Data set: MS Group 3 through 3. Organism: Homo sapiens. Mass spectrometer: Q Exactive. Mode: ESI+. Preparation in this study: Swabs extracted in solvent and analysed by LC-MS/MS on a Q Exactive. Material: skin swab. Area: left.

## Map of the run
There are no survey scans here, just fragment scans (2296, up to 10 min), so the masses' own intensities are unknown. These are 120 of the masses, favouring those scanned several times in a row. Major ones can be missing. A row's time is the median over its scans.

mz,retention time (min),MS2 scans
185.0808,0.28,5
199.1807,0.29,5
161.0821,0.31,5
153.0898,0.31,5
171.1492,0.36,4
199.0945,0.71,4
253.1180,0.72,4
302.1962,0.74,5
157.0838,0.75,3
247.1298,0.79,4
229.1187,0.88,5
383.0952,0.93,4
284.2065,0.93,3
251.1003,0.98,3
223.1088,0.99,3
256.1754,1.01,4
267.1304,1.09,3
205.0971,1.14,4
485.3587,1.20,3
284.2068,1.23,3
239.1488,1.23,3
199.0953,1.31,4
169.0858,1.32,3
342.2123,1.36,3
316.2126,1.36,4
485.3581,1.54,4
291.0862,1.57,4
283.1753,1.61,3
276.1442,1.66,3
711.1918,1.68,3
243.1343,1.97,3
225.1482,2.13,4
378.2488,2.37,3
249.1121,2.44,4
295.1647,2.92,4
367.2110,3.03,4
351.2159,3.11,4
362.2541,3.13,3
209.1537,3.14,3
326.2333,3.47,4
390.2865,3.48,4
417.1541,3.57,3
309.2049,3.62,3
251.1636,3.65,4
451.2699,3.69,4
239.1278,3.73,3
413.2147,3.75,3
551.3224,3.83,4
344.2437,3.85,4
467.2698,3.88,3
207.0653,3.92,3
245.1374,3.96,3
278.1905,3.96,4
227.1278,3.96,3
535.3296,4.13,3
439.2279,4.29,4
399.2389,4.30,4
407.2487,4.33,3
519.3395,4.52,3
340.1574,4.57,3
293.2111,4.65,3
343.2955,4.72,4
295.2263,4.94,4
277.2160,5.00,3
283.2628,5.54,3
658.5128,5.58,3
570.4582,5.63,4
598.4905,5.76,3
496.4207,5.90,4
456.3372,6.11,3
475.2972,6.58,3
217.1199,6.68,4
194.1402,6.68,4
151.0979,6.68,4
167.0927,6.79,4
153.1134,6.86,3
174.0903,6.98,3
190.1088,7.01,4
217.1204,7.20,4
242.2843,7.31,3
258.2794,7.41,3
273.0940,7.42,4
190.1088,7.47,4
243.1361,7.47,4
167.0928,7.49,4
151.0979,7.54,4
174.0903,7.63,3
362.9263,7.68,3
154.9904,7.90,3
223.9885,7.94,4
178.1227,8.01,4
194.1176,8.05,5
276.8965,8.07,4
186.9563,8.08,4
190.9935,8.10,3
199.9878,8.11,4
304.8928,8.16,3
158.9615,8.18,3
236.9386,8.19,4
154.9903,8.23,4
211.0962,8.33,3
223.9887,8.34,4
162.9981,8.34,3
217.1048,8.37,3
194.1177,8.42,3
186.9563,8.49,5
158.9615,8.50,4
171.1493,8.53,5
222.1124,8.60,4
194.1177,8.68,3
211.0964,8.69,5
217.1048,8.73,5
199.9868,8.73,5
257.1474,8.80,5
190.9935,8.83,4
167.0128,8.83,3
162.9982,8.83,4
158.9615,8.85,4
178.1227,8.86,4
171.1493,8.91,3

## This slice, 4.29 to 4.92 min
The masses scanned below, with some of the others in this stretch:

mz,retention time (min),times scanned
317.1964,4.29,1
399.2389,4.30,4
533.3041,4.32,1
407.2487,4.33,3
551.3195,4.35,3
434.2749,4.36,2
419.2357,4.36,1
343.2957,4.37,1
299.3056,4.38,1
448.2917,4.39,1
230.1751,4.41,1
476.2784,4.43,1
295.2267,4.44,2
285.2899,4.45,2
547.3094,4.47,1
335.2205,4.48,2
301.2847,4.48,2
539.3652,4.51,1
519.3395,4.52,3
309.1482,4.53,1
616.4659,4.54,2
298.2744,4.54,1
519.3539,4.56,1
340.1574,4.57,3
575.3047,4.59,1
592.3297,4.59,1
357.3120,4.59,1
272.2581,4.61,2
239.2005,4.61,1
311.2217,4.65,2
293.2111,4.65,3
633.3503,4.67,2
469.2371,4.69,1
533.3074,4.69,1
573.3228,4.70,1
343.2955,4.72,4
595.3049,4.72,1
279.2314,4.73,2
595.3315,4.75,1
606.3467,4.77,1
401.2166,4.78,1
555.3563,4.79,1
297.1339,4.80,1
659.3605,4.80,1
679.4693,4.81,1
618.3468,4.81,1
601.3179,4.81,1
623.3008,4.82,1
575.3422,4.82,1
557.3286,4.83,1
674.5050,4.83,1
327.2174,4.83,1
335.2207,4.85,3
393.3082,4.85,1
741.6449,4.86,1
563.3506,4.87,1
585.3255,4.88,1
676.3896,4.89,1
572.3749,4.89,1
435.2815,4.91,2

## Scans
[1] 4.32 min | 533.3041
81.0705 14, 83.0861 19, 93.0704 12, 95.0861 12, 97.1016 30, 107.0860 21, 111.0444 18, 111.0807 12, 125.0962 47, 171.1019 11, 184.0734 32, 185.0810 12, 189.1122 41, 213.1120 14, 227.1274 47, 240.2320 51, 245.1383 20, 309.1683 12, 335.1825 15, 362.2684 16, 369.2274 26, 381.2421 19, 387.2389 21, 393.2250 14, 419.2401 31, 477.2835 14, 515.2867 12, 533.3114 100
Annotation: Low-mass fragments fit 111.0807 C7H11O+, 111.0444 C6H7O2+, 107.0860 C8H11+, 97.1016 C7H13+, 95.0861 C7H11+, 93.0704 C7H9+, 83.0861 C6H11+, 81.0705 C6H9+.

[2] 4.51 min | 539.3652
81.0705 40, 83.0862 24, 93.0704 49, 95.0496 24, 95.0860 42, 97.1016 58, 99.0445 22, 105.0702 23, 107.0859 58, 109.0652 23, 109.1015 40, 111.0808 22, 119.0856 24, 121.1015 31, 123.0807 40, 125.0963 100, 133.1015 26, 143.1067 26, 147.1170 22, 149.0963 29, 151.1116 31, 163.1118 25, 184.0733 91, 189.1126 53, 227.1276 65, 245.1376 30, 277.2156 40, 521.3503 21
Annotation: Low-mass fragments fit 147.1170 C11H15+, 133.1015 C10H13+, 123.0807 C8H11O+, 121.1015 C9H13+, 119.0856 C9H11+, 111.0808 C7H11O+, 109.1015 C8H13+, 109.0652 C7H9O+, 107.0859 C8H11+, 105.0702 C8H9+, 99.0445 C5H7O2+, 97.1016 C7H13+, 95.0860 C7H11+, 95.0496 C6H7O+, 93.0704 C7H9+, 83.0862 C6H11+, 81.0705 C6H9+.

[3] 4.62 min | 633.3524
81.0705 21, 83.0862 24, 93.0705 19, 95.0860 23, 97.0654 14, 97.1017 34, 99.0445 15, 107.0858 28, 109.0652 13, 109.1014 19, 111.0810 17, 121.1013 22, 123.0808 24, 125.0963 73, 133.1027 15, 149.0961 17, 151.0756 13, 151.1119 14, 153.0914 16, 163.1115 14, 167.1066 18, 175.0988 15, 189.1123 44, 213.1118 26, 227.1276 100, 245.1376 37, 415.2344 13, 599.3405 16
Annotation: Low-mass fragments fit 123.0808 C8H11O+, 121.1013 C9H13+, 111.0810 C7H11O+, 109.1014 C8H13+, 109.0652 C7H9O+, 107.0858 C8H11+, 99.0445 C5H7O2+, 97.1017 C7H13+, 97.0654 C6H9O+, 95.0860 C7H11+, 93.0705 C7H9+, 83.0862 C6H11+, 81.0705 C6H9+.

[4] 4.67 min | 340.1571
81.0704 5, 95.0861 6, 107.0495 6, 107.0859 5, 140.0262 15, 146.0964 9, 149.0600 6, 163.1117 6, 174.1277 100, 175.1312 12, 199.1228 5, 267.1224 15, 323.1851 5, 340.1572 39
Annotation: Tentative composition C20H23ClN3+.
Possible structures for C20H23ClN3 [M]+ (probability):
- CC[N+]1=C(C=NN(C)c2ccc(Cl)cc2)C(C)(C)c2ccccc21, p=0.31
- something else, p=0.69
Peaks:
- 81.0704 C6H9+
- 95.0861 C7H11+
- 107.0859 C8H11+
- 140.0262 C7H7ClN+
- 146.0964 C10H12N+ loss of C10H11ClN2
- 174.1277 C12H16N+ loss of C8H7ClN2
- 199.1228 C13H15N2+ loss of C7H8ClN
- 340.1572 C20H23ClN3+ precursor

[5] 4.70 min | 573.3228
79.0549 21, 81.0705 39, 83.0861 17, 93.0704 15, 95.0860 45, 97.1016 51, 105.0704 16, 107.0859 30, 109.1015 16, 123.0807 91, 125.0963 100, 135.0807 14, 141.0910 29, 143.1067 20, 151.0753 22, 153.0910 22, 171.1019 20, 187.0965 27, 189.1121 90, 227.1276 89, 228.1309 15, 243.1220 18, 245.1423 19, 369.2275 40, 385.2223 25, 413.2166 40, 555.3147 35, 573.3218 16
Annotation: Losses from the precursor: H2O to 555.3147. Low-mass fragments fit 109.1015 C8H13+, 107.0859 C8H11+, 105.0704 C8H9+, 97.1016 C7H13+, 95.0860 C7H11+, 93.0704 C7H9+, 83.0861 C6H11+, 81.0705 C6H9+, 79.0549 C6H7+. Candidate ion formulas, none certain: C27H50NaO11+ 0.09.

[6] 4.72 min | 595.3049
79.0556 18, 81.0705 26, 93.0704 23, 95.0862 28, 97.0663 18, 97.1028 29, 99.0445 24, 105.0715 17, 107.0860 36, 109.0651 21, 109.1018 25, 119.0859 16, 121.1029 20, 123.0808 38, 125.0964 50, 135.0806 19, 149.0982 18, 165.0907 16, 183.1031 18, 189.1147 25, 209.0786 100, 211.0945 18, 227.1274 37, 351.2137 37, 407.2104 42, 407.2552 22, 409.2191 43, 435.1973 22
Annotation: Low-mass fragments fit 123.0808 C8H11O+, 119.0859 C9H11+, 109.1018 C8H13+, 109.0651 C7H9O+, 107.0860 C8H11+, 99.0445 C5H7O2+, 95.0862 C7H11+, 93.0704 C7H9+, 81.0705 C6H9+.

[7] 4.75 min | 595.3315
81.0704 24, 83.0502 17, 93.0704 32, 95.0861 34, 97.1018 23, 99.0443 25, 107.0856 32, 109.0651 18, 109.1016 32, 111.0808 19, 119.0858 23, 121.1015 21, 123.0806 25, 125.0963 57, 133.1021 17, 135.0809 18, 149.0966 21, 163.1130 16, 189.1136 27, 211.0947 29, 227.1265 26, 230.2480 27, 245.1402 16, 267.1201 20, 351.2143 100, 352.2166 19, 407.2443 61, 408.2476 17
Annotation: Low-mass fragments fit 149.0966 C10H13O+, 135.0809 C9H11O+, 133.1021 C10H13+, 121.1015 C9H13+, 119.0858 C9H11+, 111.0808 C7H11O+, 109.1016 C8H13+, 109.0651 C7H9O+, 107.0856 C8H11+, 99.0443 C5H7O2+, 97.1018 C7H13+, 95.0861 C7H11+, 93.0704 C7H9+, 81.0704 C6H9+.

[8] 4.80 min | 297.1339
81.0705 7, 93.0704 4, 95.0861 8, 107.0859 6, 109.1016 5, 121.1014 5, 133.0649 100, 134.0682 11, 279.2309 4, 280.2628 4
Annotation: Ion C15H21O6+, likely [M+H]+ of C15H20O6; structure open.
Peaks:
- 81.0705 C6H9+
- 93.0704 C7H9+
- 95.0861 C7H11+
- 107.0859 C8H11+ loss of C7H10O6
- 109.1016 C8H13+ loss of C7H8O6
- 121.1014 C9H13+ loss of C6H8O6
- 133.0649 C9H9O+ loss of C6H12O5

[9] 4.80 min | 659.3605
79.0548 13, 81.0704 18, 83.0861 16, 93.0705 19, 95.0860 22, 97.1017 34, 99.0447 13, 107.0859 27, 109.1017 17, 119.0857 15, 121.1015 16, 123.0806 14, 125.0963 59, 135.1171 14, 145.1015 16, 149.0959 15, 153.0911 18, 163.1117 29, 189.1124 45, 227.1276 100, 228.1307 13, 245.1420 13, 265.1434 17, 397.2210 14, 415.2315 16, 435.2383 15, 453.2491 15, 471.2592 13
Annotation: Low-mass fragments fit 145.1015 C11H13+, 135.1171 C10H15+, 121.1015 C9H13+, 119.0857 C9H11+, 109.1017 C8H13+, 107.0859 C8H11+, 99.0447 C5H7O2+, 97.1017 C7H13+, 95.0860 C7H11+, 93.0705 C7H9+, 83.0861 C6H11+, 81.0704 C6H9+, 79.0548 C6H7+. Candidate ion formulas, none certain: C33H55O13+ 0.13.

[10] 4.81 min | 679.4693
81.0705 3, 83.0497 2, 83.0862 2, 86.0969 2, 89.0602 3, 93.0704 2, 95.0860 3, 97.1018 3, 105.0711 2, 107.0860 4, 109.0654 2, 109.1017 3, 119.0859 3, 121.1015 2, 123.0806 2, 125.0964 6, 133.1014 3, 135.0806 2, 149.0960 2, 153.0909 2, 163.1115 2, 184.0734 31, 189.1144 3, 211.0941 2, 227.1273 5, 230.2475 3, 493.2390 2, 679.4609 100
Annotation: Low-mass fragments fit 133.1014 C10H13+, 121.1015 C9H13+, 119.0859 C9H11+, 109.1017 C8H13+, 109.0654 C7H9O+, 107.0860 C8H11+, 97.1018 C7H13+, 95.0860 C7H11+, 93.0704 C7H9+, 89.0602 C4H9O2+, 86.0969 C5H12N+, 83.0862 C6H11+, 83.0497 C5H7O+, 81.0705 C6H9+.

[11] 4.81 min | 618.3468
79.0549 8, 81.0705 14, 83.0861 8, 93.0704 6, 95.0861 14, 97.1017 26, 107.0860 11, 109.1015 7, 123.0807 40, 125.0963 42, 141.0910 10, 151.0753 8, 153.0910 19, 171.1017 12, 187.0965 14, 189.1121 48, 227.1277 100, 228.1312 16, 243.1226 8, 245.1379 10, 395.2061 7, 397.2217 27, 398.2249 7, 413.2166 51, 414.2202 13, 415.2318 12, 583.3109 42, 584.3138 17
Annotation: Losses from the precursor: H2O + NH3 to 583.3109. Low-mass fragments fit 109.1015 C8H13+, 107.0860 C8H11+, 97.1017 C7H13+, 95.0861 C7H11+, 93.0704 C7H9+, 83.0861 C6H11+, 81.0705 C6H9+, 79.0549 C6H7+. Candidate ion formulas, none certain: C30H52NO12+ 0.47.

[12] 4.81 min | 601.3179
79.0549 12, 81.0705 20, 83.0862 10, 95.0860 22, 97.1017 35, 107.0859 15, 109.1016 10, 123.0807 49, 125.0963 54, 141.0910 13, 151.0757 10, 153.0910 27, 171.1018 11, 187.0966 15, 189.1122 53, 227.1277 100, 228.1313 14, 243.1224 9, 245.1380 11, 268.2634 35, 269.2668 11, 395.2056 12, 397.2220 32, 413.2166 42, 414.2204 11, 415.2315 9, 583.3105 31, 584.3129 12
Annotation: Ion C30H49O12+, likely [M+H]+ of C30H48O12; structure open. A better scan would help confirm this.
Peaks:
- 79.0549 C6H7+
- 81.0705 C6H9+
- 83.0862 C6H11+
- 95.0860 C7H11+
- 97.1017 C7H13+
- 107.0859 C8H11+
- 109.1016 C8H13+
- 123.0807 C8H11O+
- 141.0910 C8H13O2+
- 151.0757 C9H11O2+
- 153.0910 C9H13O2+
- 171.1018 C9H15O3+
- 187.0966 C9H15O4+
- 189.1122 C9H17O4+
- 227.1277 C12H19O4+
- 243.1224 C12H19O5+
- 245.1380 C12H21O5+
- 395.2056 C21H31O7+
- 397.2220 C21H33O7+
- 413.2166 C21H33O8+ loss of C9H16O4
- 415.2315 C21H35O8+ loss of C9H14O4
- 583.3105 C30H47O11+ loss of H2O

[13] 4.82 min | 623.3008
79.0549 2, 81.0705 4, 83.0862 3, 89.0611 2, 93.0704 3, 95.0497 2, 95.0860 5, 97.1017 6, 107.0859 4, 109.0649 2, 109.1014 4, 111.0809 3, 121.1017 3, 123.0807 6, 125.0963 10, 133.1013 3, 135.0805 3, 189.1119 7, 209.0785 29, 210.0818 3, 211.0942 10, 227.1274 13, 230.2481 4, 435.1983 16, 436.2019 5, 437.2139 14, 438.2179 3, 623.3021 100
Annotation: Comes out with scan 12, and together they fit one molecule, C30H48O12, as [M+H]+ there and [M+Na]+ here. So this ion is probably C30H48NaO12+.
Peaks:
- 79.0549 C6H7+
- 81.0705 C6H9+
- 83.0862 C6H11+
- 93.0704 C7H9+
- 95.0497 C6H7O+
- 95.0860 C7H11+
- 97.1017 C7H13+
- 107.0859 C8H11+
- 109.0649 C7H9O+
- 109.1014 C8H13+
- 111.0809 C7H11O+
- 121.1017 C9H13+
- 123.0807 C8H11O+
- 133.1013 C10H13+
- 135.0805 C9H11O+
- 189.1119 C9H17O4+
- 209.0785 C9H14NaO4+
- 211.0942 C9H16NaO4+
- 227.1274 C12H19O4+
- 435.1983 C21H32NaO8+ loss of C9H16O4
- 437.2139 C21H34NaO8+ loss of C9H14O4
- 623.3021 C30H48NaO12+ precursor

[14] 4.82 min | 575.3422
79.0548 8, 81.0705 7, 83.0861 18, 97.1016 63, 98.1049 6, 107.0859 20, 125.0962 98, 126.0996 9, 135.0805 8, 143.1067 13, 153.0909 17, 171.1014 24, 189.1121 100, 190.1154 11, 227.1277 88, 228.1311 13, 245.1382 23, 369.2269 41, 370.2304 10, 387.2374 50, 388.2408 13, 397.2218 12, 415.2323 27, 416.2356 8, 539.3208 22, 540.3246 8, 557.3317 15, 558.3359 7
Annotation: Tentative composition C29H51O11+.
Peaks:
- 79.0548 C6H7+
- 81.0705 C6H9+
- 83.0861 C6H11+
- 97.1016 C7H13+
- 107.0859 C8H11+
- 135.0805 C9H11O+
- 143.1067 C8H15O2+
- 153.0909 C9H13O2+
- 171.1014 C9H15O3+
- 189.1121 C9H17O4+
- 227.1277 C12H19O4+
- 245.1382 C12H21O5+
- 369.2269 C20H33O6+
- 387.2374 C20H35O7+ loss of C9H16O4
- 397.2218 C21H33O7+ loss of C8H18O4
- 415.2323 C21H35O8+ loss of C8H16O3
- 539.3208 C29H47O9+ loss of 2 H2O
- 557.3317 C29H49O10+ loss of H2O

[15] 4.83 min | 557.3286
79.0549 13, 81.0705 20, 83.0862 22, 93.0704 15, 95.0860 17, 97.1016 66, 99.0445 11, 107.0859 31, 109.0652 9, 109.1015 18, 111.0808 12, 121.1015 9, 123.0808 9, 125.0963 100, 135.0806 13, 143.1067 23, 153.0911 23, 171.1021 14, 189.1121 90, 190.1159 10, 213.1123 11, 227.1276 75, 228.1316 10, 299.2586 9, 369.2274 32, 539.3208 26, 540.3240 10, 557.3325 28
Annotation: Tentative composition C29H49O10+. Another ion of the same compound would help confirm this.
Peaks:
- 79.0549 C6H7+
- 81.0705 C6H9+
- 83.0862 C6H11+
- 93.0704 C7H9+
- 95.0860 C7H11+
- 97.1016 C7H13+
- 99.0445 C5H7O2+
- 107.0859 C8H11+
- 109.0652 C7H9O+
- 109.1015 C8H13+
- 111.0808 C7H11O+
- 121.1015 C9H13+
- 123.0808 C8H11O+
- 135.0806 C9H11O+
- 143.1067 C8H15O2+
- 153.0911 C9H13O2+
- 171.1021 C9H15O3+
- 189.1121 C9H17O4+
- 213.1123 C11H17O4+
- 227.1276 C12H19O4+
- 299.2586 C18H35O3+
- 369.2274 C20H33O6+ loss of C9H16O4
- 539.3208 C29H47O9+ loss of H2O
- 557.3325 C29H49O10+ precursor

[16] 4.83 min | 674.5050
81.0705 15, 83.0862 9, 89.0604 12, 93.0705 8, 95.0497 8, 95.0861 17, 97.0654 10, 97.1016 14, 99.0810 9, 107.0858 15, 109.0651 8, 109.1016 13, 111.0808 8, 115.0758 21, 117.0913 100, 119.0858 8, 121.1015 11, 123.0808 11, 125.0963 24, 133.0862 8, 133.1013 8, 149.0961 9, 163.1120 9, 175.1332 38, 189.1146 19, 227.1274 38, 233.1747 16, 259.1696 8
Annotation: [M+NH4]+ of C33H68O12; best candidate, uncertain: PPG (11), CC(O)COC(C)COC(C)COC(C)COC(C)COC(C)COC(C)COC(C)COC(C)COC(C)COC(C)CO. A better scan would help confirm this.
Possible structures for C33H68O12 [M+NH4]+ (probability):
- PPG (11), CC(O)COC(C)COC(C)COC(C)COC(C)COC(C)COC(C)COC(C)COC(C)COC(C)COC(C)CO, p=0.65
- something else, p=0.35
Peaks:
- 81.0705 C6H9+
- 83.0862 C6H11+
- 89.0604 C4H9O2+
- 93.0705 C7H9+
- 95.0497 C6H7O+
- 95.0861 C7H11+
- 97.0654 C6H9O+
- 97.1016 C7H13+
- 99.0810 C6H11O+
- 107.0858 C8H11+
- 109.0651 C7H9O+
- 109.1016 C8H13+
- 111.0808 C7H11O+
- 115.0758 C6H11O2+
- 117.0913 C6H13O2+
- 119.0858 C9H11+
- 121.1015 C9H13+
- 123.0808 C8H11O+
- 133.0862 C6H13O3+
- 133.1013 C10H13+
- 149.0961 C10H13O+
- 163.1120 C11H15O+
- 175.1332 C9H19O3+
- 189.1146 C12H15NO+•
- 227.1274 C12H19O4+
- 233.1747 C12H25O4+
- 259.1696 C17H23O2+

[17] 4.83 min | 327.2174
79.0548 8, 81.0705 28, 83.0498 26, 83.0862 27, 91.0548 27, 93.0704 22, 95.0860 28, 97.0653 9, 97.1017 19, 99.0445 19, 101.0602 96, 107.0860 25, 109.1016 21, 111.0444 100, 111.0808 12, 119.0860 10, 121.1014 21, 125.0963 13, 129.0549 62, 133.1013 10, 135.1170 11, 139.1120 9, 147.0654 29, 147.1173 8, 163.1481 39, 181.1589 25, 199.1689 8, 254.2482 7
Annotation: Tentative composition C18H31O5+.
Peaks:
- 79.0548 C6H7+
- 81.0705 C6H9+
- 83.0498 C5H7O+
- 83.0862 C6H11+
- 91.0548 C7H7+
- 93.0704 C7H9+
- 95.0860 C7H11+
- 97.0653 C6H9O+
- 97.1017 C7H13+
- 99.0445 C5H7O2+
- 101.0602 C5H9O2+
- 107.0860 C8H11+
- 109.1016 C8H13+
- 111.0444 C6H7O2+
- 111.0808 C7H11O+
- 119.0860 C9H11+
- 121.1014 C9H13+
- 129.0549 C6H9O3+ loss of C12H22O2
- 133.1013 C10H13+ loss of C8H18O5
- 135.1170 C10H15+ loss of C8H16O5
- 139.1120 C9H15O+ loss of C9H16O4
- 147.0654 C6H11O4+ loss of C12H20O
- 147.1173 C11H15+ loss of C7H16O5
- 163.1481 C12H19+ loss of C6H12O5
- 181.1589 C12H21O+ loss of C6H10O4
- 199.1689 C12H23O2+ loss of C6H8O3

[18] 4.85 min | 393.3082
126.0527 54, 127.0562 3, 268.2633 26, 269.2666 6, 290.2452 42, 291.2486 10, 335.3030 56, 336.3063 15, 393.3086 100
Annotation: [M+Na]+ of C21H42N2O3; probably Myristamidopropyl betaine, CCCCCCCCCCCCCC(=O)NCCC[N+](C)(C)CC(=O)[O-] or a near isomer.
Peaks:
- 126.0527 C4H9NNaO2+
- 268.2633 C17H34NO+ loss of C4H8NNaO2
- 290.2452 C17H33NNaO+ loss of C4H9NO2
- 335.3030 C19H40N2NaO+ loss of C2H2O2
- 393.3086 C21H42N2NaO3+ precursor

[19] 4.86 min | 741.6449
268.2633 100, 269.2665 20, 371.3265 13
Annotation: Tentative composition C42H85N4O6+.
Peaks:
- 268.2633 C17H34NO+
- 371.3265 C21H43N2O3+

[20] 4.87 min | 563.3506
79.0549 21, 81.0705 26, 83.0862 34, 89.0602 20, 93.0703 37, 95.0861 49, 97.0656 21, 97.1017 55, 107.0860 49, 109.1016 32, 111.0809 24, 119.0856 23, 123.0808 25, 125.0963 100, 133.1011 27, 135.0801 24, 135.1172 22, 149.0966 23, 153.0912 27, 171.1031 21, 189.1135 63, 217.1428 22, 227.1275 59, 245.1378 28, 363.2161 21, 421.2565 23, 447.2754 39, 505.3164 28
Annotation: Low-mass fragments fit 149.0966 C10H13O+, 135.1172 C10H15+, 133.1011 C10H13+, 123.0808 C8H11O+, 119.0856 C9H11+, 111.0809 C7H11O+, 109.1016 C8H13+, 107.0860 C8H11+, 97.1017 C7H13+, 97.0656 C6H9O+, 95.0861 C7H11+, 93.0703 C7H9+, 89.0602 C4H9O2+, 83.0862 C6H11+, 81.0705 C6H9+, 79.0549 C6H7+. Possible markers: 89.0602 (polyethylene glycol unit). Candidate ion formulas, none certain: C32H52O6P+ 0.23.

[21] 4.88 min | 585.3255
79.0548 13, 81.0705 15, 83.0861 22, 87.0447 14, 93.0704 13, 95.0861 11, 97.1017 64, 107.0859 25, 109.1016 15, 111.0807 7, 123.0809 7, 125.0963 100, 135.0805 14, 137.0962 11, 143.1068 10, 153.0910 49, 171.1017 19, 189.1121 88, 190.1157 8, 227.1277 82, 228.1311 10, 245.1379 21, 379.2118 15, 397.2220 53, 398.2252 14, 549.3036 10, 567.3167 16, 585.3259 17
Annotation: Tentative composition C30H49O11+.
Peaks:
- 79.0548 C6H7+
- 81.0705 C6H9+
- 83.0861 C6H11+
- 87.0447 C4H7O2+
- 93.0704 C7H9+
- 95.0861 C7H11+
- 97.1017 C7H13+
- 107.0859 C8H11+
- 109.1016 C8H13+
- 111.0807 C7H11O+
- 123.0809 C8H11O+
- 135.0805 C9H11O+
- 137.0962 C9H13O+
- 143.1068 C8H15O2+
- 153.0910 C9H13O2+
- 171.1017 C9H15O3+
- 189.1121 C9H17O4+
- 227.1277 C12H19O4+
- 245.1379 C12H21O5+
- 379.2118 C21H31O6+
- 397.2220 C21H33O7+ loss of C9H16O4
- 567.3167 C30H47O10+ loss of H2O
- 585.3259 C30H49O11+ precursor

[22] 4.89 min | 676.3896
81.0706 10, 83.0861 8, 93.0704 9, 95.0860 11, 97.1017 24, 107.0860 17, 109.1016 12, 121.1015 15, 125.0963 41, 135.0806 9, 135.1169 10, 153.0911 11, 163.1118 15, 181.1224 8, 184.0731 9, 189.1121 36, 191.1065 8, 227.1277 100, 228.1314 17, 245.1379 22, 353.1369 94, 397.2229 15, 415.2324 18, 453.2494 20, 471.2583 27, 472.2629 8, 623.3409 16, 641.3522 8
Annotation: Low-mass fragments fit 135.1169 C10H15+, 121.1015 C9H13+, 109.1016 C8H13+, 107.0860 C8H11+, 97.1017 C7H13+, 95.0860 C7H11+, 93.0704 C7H9+, 83.0861 C6H11+, 81.0706 C6H9+.

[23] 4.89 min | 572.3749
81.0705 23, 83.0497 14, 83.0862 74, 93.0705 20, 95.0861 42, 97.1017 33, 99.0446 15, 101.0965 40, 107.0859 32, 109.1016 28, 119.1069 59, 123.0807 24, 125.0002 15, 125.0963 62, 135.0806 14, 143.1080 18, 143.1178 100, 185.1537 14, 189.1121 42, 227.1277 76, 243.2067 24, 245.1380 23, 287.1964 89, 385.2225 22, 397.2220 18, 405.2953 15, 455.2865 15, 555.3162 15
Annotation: Low-mass fragments fit 123.0807 C8H11O+, 119.1069 C6H15O2+, 109.1016 C8H13+, 107.0859 C8H11+, 101.0965 C6H13O+, 99.0446 C5H7O2+, 97.1017 C7H13+, 95.0861 C7H11+, 93.0705 C7H9+, 83.0862 C6H11+, 83.0497 C5H7O+, 81.0705 C6H9+.

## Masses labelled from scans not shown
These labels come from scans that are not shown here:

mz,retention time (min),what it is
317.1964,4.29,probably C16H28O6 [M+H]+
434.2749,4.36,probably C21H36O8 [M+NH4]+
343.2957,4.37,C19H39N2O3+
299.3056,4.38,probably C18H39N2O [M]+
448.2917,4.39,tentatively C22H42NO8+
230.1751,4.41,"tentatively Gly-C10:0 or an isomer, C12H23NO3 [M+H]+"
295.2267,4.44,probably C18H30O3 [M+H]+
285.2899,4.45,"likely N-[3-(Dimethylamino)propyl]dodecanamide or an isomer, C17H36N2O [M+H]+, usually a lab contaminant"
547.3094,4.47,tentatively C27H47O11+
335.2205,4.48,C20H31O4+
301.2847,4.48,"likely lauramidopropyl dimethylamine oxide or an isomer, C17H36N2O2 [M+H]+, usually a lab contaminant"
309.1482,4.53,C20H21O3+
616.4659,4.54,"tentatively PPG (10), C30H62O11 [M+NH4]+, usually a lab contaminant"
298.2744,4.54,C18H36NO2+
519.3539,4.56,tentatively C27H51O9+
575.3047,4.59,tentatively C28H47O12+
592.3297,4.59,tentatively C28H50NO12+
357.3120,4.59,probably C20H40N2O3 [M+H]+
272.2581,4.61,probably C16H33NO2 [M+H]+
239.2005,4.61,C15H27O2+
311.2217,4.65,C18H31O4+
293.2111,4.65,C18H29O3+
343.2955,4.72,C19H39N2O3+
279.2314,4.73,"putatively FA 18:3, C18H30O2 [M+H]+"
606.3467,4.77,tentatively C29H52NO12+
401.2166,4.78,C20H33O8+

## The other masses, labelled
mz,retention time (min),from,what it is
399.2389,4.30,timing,probably [M+H-H2O]+ of the molecule that gives 434.2749 (C21H36O8)
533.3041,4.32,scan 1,unknown
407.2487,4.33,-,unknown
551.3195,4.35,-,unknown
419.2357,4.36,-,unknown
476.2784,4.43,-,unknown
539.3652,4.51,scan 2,unknown
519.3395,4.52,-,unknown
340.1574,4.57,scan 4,tentatively C20H23ClN3+
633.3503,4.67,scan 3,unknown
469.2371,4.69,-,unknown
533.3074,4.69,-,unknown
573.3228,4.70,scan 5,unknown
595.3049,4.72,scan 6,unknown
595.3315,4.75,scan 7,unknown
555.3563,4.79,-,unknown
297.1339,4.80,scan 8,probably C15H20O6 [M+H]+
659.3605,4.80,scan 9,unknown
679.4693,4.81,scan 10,unknown
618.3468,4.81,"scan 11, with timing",probably [M+NH4]+ of the molecule that gives 601.3179 (C30H48O12)
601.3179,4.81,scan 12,probably C30H48O12 [M+H]+
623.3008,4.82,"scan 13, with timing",probably [M+Na]+ of the molecule that gives 601.3179 (C30H48O12)
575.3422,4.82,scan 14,tentatively C29H51O11+
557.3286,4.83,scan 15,tentatively C29H49O10+
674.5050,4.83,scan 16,"tentatively PPG (11), C33H68O12 [M+NH4]+, usually a lab contaminant"
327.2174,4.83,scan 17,tentatively C18H31O5+
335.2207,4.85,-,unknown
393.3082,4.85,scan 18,"likely Myristamidopropyl betaine or an isomer, C21H42N2O3 [M+Na]+, usually a lab contaminant"
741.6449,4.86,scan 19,tentatively C42H85N4O6+
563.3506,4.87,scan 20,unknown
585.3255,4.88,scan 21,tentatively C30H49O11+
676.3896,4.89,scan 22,unknown
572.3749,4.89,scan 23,unknown
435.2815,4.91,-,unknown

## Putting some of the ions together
- At 4.36 min, 2 masses probably come from one molecule, C21H36O8: 434.2749 [M+NH4]+ and 399.2389 [M+H-H2O]+.
- At 4.81 min, 3 masses probably come from one molecule, C30H48O12: 601.3179 [M+H]+, 623.3008 [M+Na]+ and 618.3468 [M+NH4]+.